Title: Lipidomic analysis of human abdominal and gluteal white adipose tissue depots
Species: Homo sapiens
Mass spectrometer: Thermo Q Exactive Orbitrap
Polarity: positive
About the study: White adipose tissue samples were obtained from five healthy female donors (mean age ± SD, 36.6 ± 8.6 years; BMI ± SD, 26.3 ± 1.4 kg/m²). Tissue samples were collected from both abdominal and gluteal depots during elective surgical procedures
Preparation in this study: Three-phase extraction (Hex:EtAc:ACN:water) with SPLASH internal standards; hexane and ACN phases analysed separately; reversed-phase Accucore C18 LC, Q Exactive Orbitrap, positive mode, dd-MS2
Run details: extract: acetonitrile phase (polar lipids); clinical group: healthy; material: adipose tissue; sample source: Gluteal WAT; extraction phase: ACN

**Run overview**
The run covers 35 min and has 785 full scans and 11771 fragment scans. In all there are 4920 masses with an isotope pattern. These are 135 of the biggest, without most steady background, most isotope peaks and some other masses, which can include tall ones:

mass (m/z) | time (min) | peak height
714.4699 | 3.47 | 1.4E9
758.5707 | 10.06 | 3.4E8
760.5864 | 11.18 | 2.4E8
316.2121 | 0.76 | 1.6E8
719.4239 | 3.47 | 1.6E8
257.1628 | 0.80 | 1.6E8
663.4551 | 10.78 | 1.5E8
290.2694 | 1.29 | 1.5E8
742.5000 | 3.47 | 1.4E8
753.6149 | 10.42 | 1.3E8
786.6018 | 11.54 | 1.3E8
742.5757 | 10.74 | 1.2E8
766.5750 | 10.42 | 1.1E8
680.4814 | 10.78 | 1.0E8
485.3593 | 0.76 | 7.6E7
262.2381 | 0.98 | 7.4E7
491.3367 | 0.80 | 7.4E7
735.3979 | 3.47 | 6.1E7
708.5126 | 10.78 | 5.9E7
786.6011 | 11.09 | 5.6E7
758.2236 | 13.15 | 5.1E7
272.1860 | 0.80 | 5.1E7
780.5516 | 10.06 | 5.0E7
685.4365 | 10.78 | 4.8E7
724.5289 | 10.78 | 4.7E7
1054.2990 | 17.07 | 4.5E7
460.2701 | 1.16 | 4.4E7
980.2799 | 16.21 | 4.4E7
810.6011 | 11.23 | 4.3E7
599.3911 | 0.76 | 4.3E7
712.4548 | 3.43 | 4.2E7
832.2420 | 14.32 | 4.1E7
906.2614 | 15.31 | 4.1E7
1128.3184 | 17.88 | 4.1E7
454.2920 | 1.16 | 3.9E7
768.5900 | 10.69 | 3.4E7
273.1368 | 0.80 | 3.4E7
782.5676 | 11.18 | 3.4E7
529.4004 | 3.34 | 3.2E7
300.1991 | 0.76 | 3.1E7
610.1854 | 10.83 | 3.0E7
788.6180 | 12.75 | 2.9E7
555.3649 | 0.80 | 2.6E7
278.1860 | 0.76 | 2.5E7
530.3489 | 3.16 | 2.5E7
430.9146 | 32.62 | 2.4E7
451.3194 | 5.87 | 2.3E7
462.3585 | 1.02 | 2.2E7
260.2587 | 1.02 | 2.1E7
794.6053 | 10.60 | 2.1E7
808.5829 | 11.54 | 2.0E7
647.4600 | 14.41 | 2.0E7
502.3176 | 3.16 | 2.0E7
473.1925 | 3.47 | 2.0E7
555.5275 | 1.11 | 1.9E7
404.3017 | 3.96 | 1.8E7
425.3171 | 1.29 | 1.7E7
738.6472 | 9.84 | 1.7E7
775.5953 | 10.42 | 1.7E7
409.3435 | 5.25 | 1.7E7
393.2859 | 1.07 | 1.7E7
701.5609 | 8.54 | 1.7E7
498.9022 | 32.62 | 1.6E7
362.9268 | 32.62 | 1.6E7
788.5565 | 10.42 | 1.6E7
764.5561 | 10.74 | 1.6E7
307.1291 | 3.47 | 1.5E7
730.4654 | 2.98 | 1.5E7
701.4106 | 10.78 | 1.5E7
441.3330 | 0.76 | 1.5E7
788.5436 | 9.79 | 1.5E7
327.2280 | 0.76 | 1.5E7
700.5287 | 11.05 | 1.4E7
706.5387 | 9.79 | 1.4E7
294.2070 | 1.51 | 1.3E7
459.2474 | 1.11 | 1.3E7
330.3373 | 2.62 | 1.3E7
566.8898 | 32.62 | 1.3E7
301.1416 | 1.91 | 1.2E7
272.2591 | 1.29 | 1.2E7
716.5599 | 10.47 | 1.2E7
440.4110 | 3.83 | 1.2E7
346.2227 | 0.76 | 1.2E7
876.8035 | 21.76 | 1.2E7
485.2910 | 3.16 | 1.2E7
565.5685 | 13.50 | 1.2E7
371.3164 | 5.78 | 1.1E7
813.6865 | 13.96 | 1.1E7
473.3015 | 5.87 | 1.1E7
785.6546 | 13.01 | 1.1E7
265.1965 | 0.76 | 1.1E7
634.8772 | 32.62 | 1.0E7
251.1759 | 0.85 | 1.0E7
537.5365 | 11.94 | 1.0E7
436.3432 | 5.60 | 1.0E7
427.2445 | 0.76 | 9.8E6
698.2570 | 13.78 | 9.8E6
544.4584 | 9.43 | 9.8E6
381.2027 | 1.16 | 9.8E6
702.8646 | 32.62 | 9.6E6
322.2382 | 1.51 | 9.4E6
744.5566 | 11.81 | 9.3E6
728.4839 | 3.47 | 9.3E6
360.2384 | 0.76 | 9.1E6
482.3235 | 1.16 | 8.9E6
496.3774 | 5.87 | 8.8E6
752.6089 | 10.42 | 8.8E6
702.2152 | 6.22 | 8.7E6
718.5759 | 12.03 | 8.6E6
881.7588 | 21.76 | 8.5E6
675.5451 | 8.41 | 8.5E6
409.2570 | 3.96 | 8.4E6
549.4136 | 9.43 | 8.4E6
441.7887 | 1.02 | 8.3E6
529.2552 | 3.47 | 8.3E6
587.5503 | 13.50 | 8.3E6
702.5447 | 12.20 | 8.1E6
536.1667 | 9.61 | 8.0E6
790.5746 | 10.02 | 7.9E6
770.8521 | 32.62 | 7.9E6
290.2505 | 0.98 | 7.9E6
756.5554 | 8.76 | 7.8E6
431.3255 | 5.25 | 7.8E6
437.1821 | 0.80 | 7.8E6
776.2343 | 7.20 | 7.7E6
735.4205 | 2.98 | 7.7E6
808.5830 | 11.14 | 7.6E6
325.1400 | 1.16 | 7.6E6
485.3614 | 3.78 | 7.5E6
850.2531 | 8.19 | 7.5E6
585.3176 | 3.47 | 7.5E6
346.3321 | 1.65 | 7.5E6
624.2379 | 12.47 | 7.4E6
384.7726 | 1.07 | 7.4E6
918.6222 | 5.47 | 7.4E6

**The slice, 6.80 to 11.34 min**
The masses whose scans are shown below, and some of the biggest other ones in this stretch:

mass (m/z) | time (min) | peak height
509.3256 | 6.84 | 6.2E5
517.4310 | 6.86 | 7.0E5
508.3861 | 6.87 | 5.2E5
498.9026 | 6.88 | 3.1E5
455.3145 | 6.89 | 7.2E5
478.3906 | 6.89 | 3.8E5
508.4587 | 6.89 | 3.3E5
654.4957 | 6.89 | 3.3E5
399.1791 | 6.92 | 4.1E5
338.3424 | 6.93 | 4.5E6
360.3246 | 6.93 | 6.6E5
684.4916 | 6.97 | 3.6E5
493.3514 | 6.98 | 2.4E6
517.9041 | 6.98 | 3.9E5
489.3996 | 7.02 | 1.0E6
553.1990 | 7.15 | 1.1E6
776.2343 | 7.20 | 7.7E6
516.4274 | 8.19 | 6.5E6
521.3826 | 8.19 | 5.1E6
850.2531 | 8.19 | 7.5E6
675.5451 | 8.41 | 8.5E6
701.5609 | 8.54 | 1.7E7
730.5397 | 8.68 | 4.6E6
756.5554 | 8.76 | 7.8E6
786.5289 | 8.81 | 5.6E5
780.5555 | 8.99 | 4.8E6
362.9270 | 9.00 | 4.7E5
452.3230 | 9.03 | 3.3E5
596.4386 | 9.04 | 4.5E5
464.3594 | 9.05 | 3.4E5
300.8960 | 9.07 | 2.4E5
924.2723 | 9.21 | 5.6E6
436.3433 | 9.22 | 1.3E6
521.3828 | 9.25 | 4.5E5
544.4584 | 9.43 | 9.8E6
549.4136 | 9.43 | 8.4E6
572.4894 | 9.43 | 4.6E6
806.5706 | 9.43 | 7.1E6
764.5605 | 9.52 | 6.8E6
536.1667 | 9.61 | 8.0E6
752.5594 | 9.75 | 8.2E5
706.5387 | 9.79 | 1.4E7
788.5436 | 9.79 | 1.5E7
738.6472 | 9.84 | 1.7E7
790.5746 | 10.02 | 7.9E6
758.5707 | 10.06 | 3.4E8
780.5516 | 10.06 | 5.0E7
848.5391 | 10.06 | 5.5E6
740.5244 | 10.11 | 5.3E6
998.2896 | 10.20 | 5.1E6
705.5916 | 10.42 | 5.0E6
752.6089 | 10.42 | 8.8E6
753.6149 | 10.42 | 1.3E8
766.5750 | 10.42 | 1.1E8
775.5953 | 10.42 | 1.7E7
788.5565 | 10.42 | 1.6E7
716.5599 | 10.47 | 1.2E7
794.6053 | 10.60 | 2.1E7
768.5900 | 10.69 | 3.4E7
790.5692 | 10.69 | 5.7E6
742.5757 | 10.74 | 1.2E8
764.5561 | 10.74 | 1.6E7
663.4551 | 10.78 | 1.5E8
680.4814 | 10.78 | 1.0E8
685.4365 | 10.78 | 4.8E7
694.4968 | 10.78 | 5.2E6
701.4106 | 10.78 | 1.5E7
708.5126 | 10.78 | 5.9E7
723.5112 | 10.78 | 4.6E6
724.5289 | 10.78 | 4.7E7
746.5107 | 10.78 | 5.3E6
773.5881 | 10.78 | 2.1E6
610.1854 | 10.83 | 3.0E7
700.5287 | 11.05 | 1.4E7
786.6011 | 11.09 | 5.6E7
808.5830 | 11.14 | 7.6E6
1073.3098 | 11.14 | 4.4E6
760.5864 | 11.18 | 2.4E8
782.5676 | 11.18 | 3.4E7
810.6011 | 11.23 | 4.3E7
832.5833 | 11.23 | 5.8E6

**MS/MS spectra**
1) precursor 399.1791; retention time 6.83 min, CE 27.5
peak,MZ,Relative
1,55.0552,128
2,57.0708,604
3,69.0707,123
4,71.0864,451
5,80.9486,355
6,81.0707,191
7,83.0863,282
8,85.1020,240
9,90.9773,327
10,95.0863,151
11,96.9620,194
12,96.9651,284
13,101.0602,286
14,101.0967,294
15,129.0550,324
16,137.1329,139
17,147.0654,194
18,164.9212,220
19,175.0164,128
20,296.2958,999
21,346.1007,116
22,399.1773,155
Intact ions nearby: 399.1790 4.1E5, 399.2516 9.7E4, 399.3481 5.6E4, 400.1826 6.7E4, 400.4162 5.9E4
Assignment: Ion formula C18H32KO7+; adduct and structure open. Class: Carboxylic acids and derivatives. This ion alone may not settle the call.
Fragment ions:
- 55.0552 C4H7+
- 57.0708 C4H9+
- 69.0707 C5H9+
- 71.0864 C5H11+
- 81.0707 C6H9+
- 83.0863 C6H11+
- 85.1020 C6H13+
- 95.0863 C7H11+
- 101.0602 C5H9O2+
- 101.0967 C6H13O+
- 129.0550 C6H9O3+
- 137.1329 C10H17+
- 147.0654 C6H11O4+
- 175.0164 C8H8KO2+
- 399.1773 precursor

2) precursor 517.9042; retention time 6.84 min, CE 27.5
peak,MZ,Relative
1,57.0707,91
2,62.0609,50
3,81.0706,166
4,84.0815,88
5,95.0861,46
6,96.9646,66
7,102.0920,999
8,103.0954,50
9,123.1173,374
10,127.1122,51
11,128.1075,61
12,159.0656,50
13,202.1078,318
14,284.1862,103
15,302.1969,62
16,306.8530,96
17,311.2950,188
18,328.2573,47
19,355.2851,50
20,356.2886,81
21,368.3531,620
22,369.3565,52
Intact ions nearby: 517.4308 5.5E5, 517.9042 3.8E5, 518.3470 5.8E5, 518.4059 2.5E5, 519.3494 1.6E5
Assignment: Fragments with one fitting formula: 128.1075 C7H14NO+, 127.1122 C8H15O+, 123.1173 C9H15+, 102.0920 C5H12NO+, 84.0815 C5H10N+, 81.0706 C6H9+. The spectrum may be mixed.

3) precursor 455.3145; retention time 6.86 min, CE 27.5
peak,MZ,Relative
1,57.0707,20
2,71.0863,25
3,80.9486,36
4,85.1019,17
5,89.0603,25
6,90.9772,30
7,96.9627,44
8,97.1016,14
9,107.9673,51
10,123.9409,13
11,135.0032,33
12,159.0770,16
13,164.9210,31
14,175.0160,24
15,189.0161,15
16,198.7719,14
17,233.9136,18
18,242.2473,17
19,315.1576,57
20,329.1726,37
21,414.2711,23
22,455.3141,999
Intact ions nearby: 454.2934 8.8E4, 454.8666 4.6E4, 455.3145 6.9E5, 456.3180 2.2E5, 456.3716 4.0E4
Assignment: Likely formula C27H44O4 ([M+Na]+, ion C27H44NaO4+).

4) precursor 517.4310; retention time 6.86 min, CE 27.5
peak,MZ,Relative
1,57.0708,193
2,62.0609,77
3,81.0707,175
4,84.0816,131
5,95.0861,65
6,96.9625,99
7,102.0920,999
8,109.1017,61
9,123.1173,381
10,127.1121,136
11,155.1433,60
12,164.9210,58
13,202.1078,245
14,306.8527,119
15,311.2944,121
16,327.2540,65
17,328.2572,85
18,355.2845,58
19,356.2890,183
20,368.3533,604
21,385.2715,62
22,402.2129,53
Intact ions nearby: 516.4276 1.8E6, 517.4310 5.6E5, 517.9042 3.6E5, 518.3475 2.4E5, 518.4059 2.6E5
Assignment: Ion formula C29H58NO6+; adduct and structure open. What was isolated is the M+1 isotope of that ion.

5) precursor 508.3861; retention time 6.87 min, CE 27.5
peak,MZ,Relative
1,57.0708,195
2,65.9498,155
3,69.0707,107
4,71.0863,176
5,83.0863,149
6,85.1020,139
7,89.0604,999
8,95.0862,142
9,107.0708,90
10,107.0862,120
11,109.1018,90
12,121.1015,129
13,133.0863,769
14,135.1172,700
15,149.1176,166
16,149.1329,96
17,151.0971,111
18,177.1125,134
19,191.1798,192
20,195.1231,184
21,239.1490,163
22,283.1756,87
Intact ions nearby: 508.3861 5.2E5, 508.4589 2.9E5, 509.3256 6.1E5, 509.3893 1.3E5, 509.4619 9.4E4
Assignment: Likely formula C26H50O8 ([M+NH4]+, ion C26H54NO8+).
Fragment ions:
- 57.0708 C4H9+
- 69.0707 C5H9+
- 71.0863 C5H11+
- 83.0863 C6H11+
- 85.1020 C6H13+
- 89.0604 C4H9O2+
- 95.0862 C7H11+
- 107.0708 C4H11O3+
- 107.0862 C8H11+
- 109.1018 C8H13+
- 121.1015 C9H13+
- 133.0863 C6H13O3+
- 135.1172 C10H15+
- 149.1176 C7H17O3+
- 149.1329 C11H17+
- 151.0971 C6H15O4+
- 177.1125 C8H17O4+
- 191.1798 C14H23+
- 195.1231 C8H19O5+
- 239.1490 C10H23O6+
- 283.1756 C12H27O7+

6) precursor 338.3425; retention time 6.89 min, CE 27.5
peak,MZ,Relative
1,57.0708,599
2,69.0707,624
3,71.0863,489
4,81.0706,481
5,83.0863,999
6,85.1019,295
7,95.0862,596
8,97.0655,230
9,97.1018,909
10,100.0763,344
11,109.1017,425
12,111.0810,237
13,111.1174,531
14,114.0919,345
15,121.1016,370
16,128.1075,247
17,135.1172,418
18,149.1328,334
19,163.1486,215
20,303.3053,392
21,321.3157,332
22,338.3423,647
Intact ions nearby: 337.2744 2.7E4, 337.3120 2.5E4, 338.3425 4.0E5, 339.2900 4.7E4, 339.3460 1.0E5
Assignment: Likely formula C22H43NO ([M+H]+, ion C22H44NO+).
Fragment ions:
- 57.0708 C4H9+
- 69.0707 C5H9+
- 71.0863 C5H11+
- 81.0706 C6H9+
- 83.0863 C6H11+
- 85.1019 C6H13+
- 95.0862 C7H11+
- 97.0655 C6H9O+
- 97.1018 C7H13+
- 100.0763 C5H10NO+
- 109.1017 C8H13+
- 111.0810 C7H11O+
- 111.1174 C8H15+
- 114.0919 C6H12NO+
- 121.1016 C9H13+
- 128.1075 C7H14NO+
- 135.1172 C10H15+
- 149.1328 C11H17+
- 163.1486 C12H19+
- 303.3053 C22H39+ loss of H2O + NH3
- 321.3157 C22H41O+ loss of NH3
- 338.3423 precursor

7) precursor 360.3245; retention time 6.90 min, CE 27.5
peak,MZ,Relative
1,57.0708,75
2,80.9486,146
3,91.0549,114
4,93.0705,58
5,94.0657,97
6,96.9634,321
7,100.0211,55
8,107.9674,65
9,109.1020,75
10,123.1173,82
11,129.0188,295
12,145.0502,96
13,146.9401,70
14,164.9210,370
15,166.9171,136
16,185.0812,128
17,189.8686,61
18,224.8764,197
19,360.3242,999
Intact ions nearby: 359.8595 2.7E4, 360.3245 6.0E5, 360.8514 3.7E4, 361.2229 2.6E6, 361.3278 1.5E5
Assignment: Appears at about the same time as scan 6, and the two masses fit one molecule, C22H43NO, as [M+H]+ there and [M+Na]+ here. That would make the ion C22H43NNaO+.

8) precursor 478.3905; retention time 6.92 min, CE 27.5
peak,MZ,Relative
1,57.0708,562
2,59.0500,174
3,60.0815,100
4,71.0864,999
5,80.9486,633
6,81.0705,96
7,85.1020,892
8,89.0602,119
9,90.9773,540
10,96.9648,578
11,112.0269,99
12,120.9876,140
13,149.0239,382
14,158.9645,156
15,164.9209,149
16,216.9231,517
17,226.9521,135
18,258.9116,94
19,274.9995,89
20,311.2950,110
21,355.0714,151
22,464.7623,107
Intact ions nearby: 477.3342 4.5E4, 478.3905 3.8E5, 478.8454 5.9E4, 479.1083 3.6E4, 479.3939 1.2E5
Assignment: Tentative composition C29H52NO4+. A better scan would help confirm this.
Fragment ions:
- 57.0708 C4H9+
- 59.0500 C3H7O+
- 71.0864 C5H11+
- 81.0705 C6H9+
- 85.1020 C6H13+
- 149.0239 C8H5O3+
- 311.2950 C20H39O2+ loss of C9H13NO2

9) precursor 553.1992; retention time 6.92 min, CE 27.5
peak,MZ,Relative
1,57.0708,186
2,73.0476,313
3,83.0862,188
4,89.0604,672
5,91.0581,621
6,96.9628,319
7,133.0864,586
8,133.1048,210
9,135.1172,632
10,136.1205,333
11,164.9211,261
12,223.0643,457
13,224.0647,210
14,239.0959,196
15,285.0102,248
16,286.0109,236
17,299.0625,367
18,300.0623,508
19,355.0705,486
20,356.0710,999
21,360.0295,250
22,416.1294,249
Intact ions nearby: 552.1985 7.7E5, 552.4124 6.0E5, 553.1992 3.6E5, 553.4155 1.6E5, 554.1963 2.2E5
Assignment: Fragments with one fitting formula: 135.1172 C10H15+, 133.0864 C6H13O3+, 89.0604 C4H9O2+, 83.0862 C6H11+.

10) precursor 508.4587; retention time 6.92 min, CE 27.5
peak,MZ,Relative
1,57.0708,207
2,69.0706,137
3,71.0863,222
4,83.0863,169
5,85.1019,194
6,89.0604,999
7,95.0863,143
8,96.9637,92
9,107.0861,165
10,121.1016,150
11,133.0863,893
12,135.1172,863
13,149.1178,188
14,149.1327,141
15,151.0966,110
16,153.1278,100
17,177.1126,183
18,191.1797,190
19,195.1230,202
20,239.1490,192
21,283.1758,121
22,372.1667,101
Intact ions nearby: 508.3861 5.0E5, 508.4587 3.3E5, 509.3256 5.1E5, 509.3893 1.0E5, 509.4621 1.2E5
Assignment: Tentative composition C28H62NO6+. The call may need more than this one scan. The spectrum may be mixed.
Possible structures for C28H58O6 [M+NH4]+ (probability):
- 2-[2-[2-[2-(2-octadecoxyethoxy)ethoxy]ethoxy]ethoxy]ethanol, CCCCCCCCCCCCCCCCCCOCCOCCOCCOCCOCCO (0.32)
- something else (0.68)
Fragment ions:
- 57.0708 C4H9+
- 69.0706 C5H9+
- 71.0863 C5H11+
- 83.0863 C6H11+
- 85.1019 C6H13+
- 95.0863 C7H11+
- 107.0861 C8H11+
- 121.1016 C9H13+
- 135.1172 C10H15+
- 149.1178 C7H17O3+
- 149.1327 C11H17+
- 151.0966 C6H15O4+
- 153.1278 C10H17O+
- 191.1797 C14H23+
- 195.1230 C8H19O5+
- 239.1490 C10H23O6+

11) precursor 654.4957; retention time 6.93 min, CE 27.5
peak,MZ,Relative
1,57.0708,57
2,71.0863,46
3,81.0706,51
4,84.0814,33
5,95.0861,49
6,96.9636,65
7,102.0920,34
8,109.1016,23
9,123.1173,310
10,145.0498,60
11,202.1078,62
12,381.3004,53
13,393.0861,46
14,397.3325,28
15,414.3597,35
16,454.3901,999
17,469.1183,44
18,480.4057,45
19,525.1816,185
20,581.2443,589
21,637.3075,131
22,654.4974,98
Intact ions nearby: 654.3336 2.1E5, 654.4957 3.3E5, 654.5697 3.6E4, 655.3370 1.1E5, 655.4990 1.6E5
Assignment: Fragments with one fitting formula: 145.0498 C6H9O4+, 123.1173 C9H15+, 81.0706 C6H9+.

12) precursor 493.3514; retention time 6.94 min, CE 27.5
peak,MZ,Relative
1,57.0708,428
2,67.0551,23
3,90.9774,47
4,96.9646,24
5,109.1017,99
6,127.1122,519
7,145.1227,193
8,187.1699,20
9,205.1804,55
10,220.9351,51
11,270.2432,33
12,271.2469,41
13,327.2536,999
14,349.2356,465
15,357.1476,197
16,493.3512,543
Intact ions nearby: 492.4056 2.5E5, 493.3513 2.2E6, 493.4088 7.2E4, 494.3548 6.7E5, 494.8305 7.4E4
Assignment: Tentative composition C27H50NaO6+.
Fragment ions:
- 57.0708 C4H9+
- 109.1017 C8H13+
- 127.1122 C8H15O+
- 145.1227 C8H17O2+
- 205.1804 C11H25O3+
- 327.2536 C19H35O4+ loss of C8H15NaO2
- 349.2356 C19H34NaO4+ loss of C8H16O2
- 493.3512 precursor

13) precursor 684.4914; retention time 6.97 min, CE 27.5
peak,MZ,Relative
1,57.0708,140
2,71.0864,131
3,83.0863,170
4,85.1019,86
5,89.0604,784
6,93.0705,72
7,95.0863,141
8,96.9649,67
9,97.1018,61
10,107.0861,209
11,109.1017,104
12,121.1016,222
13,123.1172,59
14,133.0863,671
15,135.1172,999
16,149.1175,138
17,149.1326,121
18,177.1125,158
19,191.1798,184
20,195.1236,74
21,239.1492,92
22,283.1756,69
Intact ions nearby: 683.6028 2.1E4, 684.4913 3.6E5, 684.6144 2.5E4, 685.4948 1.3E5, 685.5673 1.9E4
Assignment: Tentative composition C34H70NO12+.
Possible structures for C34H66O12 [M+NH4]+ (probability):
- CC(C)CC(C)(C#CC(C)(CC(C)C)OCCOCCOCCOCCOCCO)OCCOCCOCCOCCOCCO (0.35)
- something else (0.65)
Fragment ions:
- 57.0708 C4H9+
- 71.0864 C5H11+
- 83.0863 C6H11+
- 85.1019 C6H13+
- 89.0604 C4H9O2+
- 93.0705 C7H9+
- 95.0863 C7H11+
- 97.1018 C7H13+
- 107.0861 C8H11+
- 109.1017 C8H13+
- 121.1016 C9H13+
- 123.1172 C9H15+
- 133.0863 C6H13O3+
- 135.1172 C10H15+
- 149.1175 C7H17O3+
- 149.1326 C11H17+
- 177.1125 C8H17O4+
- 191.1798 C14H23+
- 195.1236 C8H19O5+
- 239.1492 C10H23O6+
- 283.1756 C12H27O7+

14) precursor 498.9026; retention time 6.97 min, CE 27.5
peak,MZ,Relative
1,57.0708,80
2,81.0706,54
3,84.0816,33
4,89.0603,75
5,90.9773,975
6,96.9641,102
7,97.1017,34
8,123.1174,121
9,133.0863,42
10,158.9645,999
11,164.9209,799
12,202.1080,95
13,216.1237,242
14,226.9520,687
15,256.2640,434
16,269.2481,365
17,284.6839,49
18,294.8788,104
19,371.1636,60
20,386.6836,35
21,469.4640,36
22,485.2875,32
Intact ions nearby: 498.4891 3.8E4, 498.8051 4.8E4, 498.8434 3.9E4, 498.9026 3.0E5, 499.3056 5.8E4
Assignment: Reads as salt cluster ion.

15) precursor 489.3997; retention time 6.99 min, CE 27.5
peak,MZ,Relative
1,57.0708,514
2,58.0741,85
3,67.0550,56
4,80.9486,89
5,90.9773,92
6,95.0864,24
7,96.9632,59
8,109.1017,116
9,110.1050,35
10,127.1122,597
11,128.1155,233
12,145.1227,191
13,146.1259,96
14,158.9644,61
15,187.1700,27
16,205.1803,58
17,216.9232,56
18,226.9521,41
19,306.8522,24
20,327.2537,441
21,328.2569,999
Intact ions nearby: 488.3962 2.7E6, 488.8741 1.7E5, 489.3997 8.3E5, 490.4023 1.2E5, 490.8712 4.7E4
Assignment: Ion formula C27H54NO6+; adduct and structure open. Class: Glycerolipids. What was isolated is the M+1 isotope of that ion.

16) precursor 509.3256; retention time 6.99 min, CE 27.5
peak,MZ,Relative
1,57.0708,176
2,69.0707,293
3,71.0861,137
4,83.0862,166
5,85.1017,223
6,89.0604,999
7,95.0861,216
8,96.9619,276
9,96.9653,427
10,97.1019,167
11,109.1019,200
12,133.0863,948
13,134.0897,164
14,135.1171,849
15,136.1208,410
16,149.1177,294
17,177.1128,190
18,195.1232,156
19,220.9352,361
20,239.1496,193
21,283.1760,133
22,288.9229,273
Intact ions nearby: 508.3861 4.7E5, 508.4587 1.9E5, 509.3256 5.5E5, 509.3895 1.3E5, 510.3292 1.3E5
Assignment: Tentative composition C27H50KO6+.
Fragment ions:
- 57.0708 C4H9+
- 69.0707 C5H9+
- 71.0861 C5H11+
- 83.0862 C6H11+
- 85.1017 C6H13+
- 95.0861 C7H11+
- 97.1019 C7H13+
- 109.1019 C8H13+
- 135.1171 C10H15+
- 149.1177 C7H17O3+
- 195.1232 C8H19O5+
- 239.1496 C10H23O6+

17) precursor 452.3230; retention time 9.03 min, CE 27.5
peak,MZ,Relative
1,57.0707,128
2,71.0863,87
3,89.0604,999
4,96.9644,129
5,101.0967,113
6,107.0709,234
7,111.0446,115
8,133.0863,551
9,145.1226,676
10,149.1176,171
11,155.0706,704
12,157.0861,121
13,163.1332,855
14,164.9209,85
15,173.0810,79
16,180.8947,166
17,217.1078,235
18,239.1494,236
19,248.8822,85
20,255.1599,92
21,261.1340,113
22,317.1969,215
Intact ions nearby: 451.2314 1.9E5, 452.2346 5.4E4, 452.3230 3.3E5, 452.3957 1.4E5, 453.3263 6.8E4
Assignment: Likely Bis[2-(2-butoxyethoxy)ethyl] hexandioate, CCCCOCCOCCOC(=O)CCCCC(=O)OCCOCCOCCCC (C22H42O8, [M+NH4]+).
Possible structures for C22H42O8 [M+NH4]+ (probability):
- Bis[2-(2-butoxyethoxy)ethyl] hexandioate, CCCCOCCOCCOC(=O)CCCCC(=O)OCCOCCOCCCC (0.72)
- something else (0.28)
Fragment ions:
- 57.0707 C4H9+ (piece *CCCC)
- 71.0863 C5H11+
- 89.0604 C4H9O2+
- 101.0967 C6H13O+ (piece *CCOCCCC)
- 107.0709 C4H11O3+
- 111.0446 C6H7O2+
- 133.0863 C6H13O3+
- 145.1226 C8H17O2+ (piece *CCOCCOCCCC)
- 149.1176 C7H17O3+
- 155.0706 C8H11O3+
- 157.0861 C8H13O3+
- 163.1332 C8H19O3+ (piece *OCCOCCOCCCC)
- 173.0810 C8H13O4+
- 217.1078 C10H17O5+
- 239.1494 C10H23O6+

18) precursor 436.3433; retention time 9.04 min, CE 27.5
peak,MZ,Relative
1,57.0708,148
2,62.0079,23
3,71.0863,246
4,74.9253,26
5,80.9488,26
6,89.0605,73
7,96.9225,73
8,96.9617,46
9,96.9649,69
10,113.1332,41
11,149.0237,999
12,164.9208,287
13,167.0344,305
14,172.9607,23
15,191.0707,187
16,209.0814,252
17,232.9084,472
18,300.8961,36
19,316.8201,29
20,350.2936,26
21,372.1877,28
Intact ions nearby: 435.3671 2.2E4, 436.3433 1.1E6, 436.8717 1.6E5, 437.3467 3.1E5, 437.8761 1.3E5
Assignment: Tentatively Diisononyl phthalate, CC(C)CCCCCCOC(=O)c1ccccc1C(=O)OCCCCCCC(C)C or a related isomer (C26H42O4, [M+NH4]+).
Possible structures for C26H42O4 [M+NH4]+ (probability):
- Diisononyl phthalate, CC(C)CCCCCCOC(=O)c1ccccc1C(=O)OCCCCCCC(C)C (0.27)
- 3-O-pentadecyl 1-O-propyl benzene-1,3-dicarboxylate, CCCCCCCCCCCCCCCOC(=O)c1cccc(C(=O)OCCC)c1 (0.03)
- Dinonyl phthalate, CCCCCCCCCOC(=O)c1ccccc1C(=O)OCCCCCCCCC (0.03)
- Octyl decyl phthalate, CCCCCCCCCCOC(=O)c1ccccc1C(=O)OCCCCCCCC (0.03)
- something else (0.64)
Fragment ions:
- 57.0708 C4H9+
- 71.0863 C5H11+
- 113.1332 C8H17+
- 149.0237 C8H5O3+
- 167.0344 C8H7O4+
- 191.0707 C11H11O3+
- 209.0814 C11H13O4+

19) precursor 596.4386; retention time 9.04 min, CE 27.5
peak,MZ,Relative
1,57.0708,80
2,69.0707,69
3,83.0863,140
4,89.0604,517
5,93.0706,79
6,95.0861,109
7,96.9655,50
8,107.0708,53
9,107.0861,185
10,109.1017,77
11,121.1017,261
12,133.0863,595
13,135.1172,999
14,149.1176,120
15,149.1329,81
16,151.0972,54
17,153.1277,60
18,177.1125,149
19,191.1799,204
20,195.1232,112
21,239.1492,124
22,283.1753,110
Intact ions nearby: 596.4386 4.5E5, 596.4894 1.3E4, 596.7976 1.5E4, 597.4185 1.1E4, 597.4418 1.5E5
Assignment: Tentative composition C30H62NO10+.
Fragment ions:
- 57.0708 C4H9+
- 69.0707 C5H9+
- 83.0863 C6H11+
- 89.0604 C4H9O2+
- 93.0706 C7H9+
- 95.0861 C7H11+
- 107.0708 C4H11O3+
- 107.0861 C8H11+
- 109.1017 C8H13+
- 121.1017 C9H13+
- 133.0863 C6H13O3+
- 135.1172 C10H15+
- 149.1176 C7H17O3+
- 149.1329 C11H17+
- 151.0972 C6H15O4+
- 153.1277 C10H17O+
- 177.1125 C8H17O4+
- 191.1799 C14H23+
- 195.1232 C8H19O5+
- 239.1492 C10H23O6+
- 283.1753 C12H27O7+

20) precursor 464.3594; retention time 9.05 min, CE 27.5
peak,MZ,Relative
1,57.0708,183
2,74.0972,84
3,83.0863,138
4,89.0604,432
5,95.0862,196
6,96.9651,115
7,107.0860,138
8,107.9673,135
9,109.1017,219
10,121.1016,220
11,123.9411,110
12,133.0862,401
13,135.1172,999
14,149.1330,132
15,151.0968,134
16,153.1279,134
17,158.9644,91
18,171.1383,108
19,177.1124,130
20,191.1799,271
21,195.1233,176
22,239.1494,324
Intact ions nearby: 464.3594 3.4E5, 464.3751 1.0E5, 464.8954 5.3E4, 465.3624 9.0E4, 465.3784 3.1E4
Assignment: Tentative composition C24H50NO7+. The call may need more than this one scan.
Possible structures for C24H46O7 [M+NH4]+ (probability):
- Tetraethylene glycol di(2-ethylhexanoate), CCCCC(CC)C(=O)OCCOCCOCCOCCOC(=O)C(CC)CCCC (0.48)
- 2-[2-[2-(2-octanoyloxyethoxy)ethoxy]ethoxy]ethyl octanoate, CCCCCCCC(=O)OCCOCCOCCOCCOC(=O)CCCCCCC (0.03)
- something else (0.49)
Fragment ions:
- 57.0708 C4H9+
- 83.0863 C6H11+
- 95.0862 C7H11+
- 107.0860 C8H11+
- 109.1017 C8H13+
- 121.1016 C9H13+
- 135.1172 C10H15+
- 149.1330 C11H17+
- 151.0968 C6H15O4+
- 153.1279 C10H17O+
- 171.1383 C10H19O2+
- 191.1799 C14H23+
- 195.1233 C8H19O5+
- 239.1494 C10H23O6+

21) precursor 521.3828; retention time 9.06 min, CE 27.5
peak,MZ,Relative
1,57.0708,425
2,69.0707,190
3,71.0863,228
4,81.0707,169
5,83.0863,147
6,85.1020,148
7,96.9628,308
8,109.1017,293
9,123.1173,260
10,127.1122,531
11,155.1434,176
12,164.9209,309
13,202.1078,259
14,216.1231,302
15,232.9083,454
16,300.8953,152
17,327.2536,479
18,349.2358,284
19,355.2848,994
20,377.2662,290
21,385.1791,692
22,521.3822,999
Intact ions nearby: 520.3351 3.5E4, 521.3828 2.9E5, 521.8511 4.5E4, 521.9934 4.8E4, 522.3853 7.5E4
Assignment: Fragments with one fitting formula: 155.1434 C10H19O+, 127.1122 C8H15O+, 123.1173 C9H15+, 109.1017 C8H13+, 83.0863 C6H11+, 81.0707 C6H9+.

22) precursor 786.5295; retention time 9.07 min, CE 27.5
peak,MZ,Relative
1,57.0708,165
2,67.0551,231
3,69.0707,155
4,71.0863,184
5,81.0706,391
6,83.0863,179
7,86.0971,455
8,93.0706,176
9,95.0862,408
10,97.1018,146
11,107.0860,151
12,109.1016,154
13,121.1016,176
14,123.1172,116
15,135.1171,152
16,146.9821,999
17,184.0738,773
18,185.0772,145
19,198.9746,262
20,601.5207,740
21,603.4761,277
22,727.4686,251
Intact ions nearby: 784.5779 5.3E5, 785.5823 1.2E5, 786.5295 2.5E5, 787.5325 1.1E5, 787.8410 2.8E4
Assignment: Tentative composition C42H77NO10P+.
Fragment ions:
- 57.0708 C4H9+
- 67.0551 C5H7+
- 69.0707 C5H9+
- 71.0863 C5H11+
- 81.0706 C6H9+
- 83.0863 C6H11+
- 86.0971 C5H12N+
- 93.0706 C7H9+
- 95.0862 C7H11+
- 97.1018 C7H13+
- 107.0860 C8H11+
- 109.1016 C8H13+
- 121.1016 C9H13+
- 123.1172 C9H15+
- 135.1171 C10H15+
- 184.0738 C5H15NO4P+
- 601.5207 C39H69O4+ loss of C3H8NO6P
- 603.4761 C34H68O6P+ loss of C8H9NO4

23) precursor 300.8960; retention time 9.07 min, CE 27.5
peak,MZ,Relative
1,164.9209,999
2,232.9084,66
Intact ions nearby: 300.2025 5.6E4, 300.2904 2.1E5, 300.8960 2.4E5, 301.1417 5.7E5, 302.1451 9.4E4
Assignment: Reads as inorganic or metal-containing ion. The spectrum may be mixed.

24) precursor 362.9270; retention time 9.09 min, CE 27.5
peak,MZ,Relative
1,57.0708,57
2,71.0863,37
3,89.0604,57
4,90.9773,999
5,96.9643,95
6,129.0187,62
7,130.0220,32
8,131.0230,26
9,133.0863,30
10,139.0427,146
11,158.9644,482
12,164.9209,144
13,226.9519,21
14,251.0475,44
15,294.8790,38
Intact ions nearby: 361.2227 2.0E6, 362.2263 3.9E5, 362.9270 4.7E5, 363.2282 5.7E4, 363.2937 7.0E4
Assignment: Reads as salt cluster ion.

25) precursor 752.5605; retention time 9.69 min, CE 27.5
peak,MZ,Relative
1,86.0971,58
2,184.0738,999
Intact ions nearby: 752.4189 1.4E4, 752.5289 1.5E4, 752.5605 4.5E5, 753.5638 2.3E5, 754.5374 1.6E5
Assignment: Ion formula C43H79NO7P+; adduct and structure open. Class: Glycerophospholipids. A better scan would help confirm this.
Fragment ions:
- 86.0971 C5H12N+
- 184.0738 C5H15NO4P+

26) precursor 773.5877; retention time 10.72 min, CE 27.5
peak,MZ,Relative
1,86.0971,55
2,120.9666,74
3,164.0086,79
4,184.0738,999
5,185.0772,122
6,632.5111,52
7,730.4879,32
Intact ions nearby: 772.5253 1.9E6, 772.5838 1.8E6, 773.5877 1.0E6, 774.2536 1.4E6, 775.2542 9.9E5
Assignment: Tentative composition C43H83NO8P+.

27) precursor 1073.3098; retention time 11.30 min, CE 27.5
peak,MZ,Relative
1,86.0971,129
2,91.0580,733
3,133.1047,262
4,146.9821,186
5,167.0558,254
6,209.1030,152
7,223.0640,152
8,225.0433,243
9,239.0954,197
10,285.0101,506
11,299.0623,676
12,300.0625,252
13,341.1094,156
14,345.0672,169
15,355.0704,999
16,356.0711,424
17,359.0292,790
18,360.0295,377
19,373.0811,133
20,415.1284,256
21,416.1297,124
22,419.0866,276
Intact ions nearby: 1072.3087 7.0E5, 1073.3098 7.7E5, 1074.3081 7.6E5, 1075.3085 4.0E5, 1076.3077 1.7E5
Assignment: Reads as siloxane background ion.

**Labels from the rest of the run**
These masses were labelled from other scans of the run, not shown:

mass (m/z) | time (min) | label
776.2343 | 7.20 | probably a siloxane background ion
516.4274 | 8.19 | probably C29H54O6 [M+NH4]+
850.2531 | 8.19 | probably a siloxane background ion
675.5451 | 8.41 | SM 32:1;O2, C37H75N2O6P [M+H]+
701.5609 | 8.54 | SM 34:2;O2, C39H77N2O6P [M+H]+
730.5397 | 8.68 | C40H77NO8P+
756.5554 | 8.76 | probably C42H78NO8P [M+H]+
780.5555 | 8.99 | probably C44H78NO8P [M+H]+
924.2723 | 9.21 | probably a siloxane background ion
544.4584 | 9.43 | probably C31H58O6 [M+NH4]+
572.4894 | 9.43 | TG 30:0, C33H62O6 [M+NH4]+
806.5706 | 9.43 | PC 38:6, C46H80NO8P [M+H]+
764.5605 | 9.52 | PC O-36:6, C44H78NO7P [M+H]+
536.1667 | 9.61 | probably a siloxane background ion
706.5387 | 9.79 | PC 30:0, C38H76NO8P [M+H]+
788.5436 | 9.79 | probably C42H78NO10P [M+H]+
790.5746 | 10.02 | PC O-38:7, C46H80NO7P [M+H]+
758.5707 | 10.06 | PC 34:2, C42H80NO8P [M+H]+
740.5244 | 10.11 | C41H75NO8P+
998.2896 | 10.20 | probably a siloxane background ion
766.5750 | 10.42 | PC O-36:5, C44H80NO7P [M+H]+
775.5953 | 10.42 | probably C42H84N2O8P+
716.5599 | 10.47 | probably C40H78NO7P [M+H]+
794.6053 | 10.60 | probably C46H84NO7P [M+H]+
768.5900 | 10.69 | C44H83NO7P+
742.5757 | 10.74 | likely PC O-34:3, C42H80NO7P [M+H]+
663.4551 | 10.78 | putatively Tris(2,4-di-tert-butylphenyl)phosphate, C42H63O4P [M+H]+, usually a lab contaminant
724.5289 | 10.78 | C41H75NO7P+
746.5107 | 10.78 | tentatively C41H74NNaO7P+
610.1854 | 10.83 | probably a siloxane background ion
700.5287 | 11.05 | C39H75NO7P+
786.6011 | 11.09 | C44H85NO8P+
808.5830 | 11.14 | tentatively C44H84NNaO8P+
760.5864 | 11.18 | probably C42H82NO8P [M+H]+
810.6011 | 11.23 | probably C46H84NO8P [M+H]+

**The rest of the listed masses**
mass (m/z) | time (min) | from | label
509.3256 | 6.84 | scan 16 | tentatively C27H50KO6+
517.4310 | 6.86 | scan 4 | perhaps an isotope peak of C29H58NO6+
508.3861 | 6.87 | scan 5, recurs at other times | probably C26H50O8 [M+NH4]+ (perhaps background, or a peak's tail)
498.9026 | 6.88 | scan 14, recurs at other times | probably a salt cluster ion (perhaps background, or a peak's tail)
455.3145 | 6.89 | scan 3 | probably C27H44O4 [M+Na]+
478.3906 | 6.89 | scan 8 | tentatively C29H52NO4+
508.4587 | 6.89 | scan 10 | tentatively C28H62NO6+ (the spectrum may be mixed), in a PEG-type series, so probably a contaminant
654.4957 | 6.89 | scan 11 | not assigned
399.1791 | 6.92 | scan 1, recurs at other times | probably C18H32KO7+ (perhaps background, or a peak's tail)
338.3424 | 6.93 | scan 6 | probably C22H43NO [M+H]+
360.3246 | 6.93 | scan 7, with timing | probably [M+Na]+ of the molecule that gives 338.3424 (C22H43NO)
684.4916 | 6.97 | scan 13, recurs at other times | tentatively C34H70NO12+ (perhaps background, or a peak's tail)
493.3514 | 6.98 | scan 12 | tentatively C27H50NaO6+
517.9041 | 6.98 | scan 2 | not assigned
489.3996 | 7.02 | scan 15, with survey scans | probably an isotope peak of 488.3961
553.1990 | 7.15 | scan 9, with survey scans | probably an isotope peak of 552.1984
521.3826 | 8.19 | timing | probably [M+Na]+ of the molecule that gives 516.4274 (C29H54O6)
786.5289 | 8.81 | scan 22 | tentatively C42H77NO10P+
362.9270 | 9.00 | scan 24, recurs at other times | probably a salt cluster ion (perhaps background, or a peak's tail)
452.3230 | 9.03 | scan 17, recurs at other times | likely Bis[2-(2-butoxyethoxy)ethyl] hexandioate, C22H42O8 [M+NH4]+, usually a lab contaminant (perhaps background, or a peak's tail)
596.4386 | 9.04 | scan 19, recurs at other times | tentatively C30H62NO10+ (perhaps background, or a peak's tail)
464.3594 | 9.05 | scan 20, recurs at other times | tentatively C24H50NO7+ (perhaps background, or a peak's tail)
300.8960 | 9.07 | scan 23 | probably an inorganic or metal-containing ion
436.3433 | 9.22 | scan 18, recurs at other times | tentatively Diisononyl phthalate or an isomer, C26H42O4 [M+NH4]+, usually a lab contaminant (perhaps background, or a peak's tail)
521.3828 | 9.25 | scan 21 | not assigned
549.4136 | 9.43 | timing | probably [M+Na]+ of the molecule that gives 544.4584 (C31H58O6)
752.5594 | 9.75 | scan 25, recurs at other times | probably C43H79NO7P+ (perhaps background, or a peak's tail)
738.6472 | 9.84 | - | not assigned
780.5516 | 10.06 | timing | probably [M+Na]+ of the molecule that gives 758.5707 (PC 34:2)
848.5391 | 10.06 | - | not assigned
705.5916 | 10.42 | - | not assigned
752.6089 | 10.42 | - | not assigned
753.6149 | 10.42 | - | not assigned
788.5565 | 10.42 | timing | probably [M+Na]+ of the molecule that gives 766.5750 (PC O-36:5)
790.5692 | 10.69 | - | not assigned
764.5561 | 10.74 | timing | probably [M+Na]+ of the molecule that gives 742.5757 (likely PC O-34:3)
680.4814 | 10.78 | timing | probably [M+NH4]+ of the molecule that gives 663.4551 (putatively Tris(2,4-di-tert-butylphenyl)phosphate), usually a lab contaminant
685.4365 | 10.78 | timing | probably [M+Na]+ of the molecule that gives 663.4551 (putatively Tris(2,4-di-tert-butylphenyl)phosphate), usually a lab contaminant
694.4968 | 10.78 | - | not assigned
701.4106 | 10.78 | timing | probably [M+K]+ of the molecule that gives 663.4551 (putatively Tris(2,4-di-tert-butylphenyl)phosphate), usually a lab contaminant
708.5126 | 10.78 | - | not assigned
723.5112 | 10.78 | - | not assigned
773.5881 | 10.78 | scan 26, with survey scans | probably an isotope peak of 772.5845
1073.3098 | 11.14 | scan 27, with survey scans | probably an isotope peak of 1072.3091
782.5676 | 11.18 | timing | probably [M+Na]+ of the molecule that gives 760.5864 (C42H82NO8P)
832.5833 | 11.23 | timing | probably [M+Na]+ of the molecule that gives 810.6011 (C46H84NO8P)

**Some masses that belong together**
- At 6.93 min, 2 masses probably come from one molecule, C22H43NO: 338.3424 [M+H]+ and 360.3246 [M+Na]+.
- At 8.19 min, 2 masses probably come from one molecule, C29H54O6: 516.4274 [M+NH4]+ and 521.3826 [M+Na]+.
- At 9.43 min, 2 masses probably come from one molecule, C31H58O6: 544.4584 [M+NH4]+ and 549.4136 [M+Na]+.
- At 10.06 min, 2 masses probably come from one molecule, PC 34:2 (C42H80NO8P): 758.5707 [M+H]+ and 780.5516 [M+Na]+.
- At 10.42 min, 2 masses probably come from one molecule, PC O-36:5 (C44H80NO7P): 766.5750 [M+H]+ and 788.5565 [M+Na]+.
- At 10.74 min, 2 masses probably come from one molecule, likely PC O-34:3 (C42H80NO7P): 742.5757 [M+H]+ and 764.5561 [M+Na]+.
- At 10.78 min, 4 masses probably come from one molecule, putatively Tris(2,4-di-tert-butylphenyl)phosphate (C42H63O4P), usually a lab contaminant: 663.4551 [M+H]+, 685.4365 [M+Na]+, 680.4814 [M+NH4]+ and 701.4106 [M+K]+.
- At 11.18 min, 2 masses probably come from one molecule, C42H82NO8P: 760.5864 [M+H]+ and 782.5676 [M+Na]+.
- At 11.23 min, 2 masses probably come from one molecule, C46H84NO8P: 810.6011 [M+H]+ and 832.5833 [M+Na]+.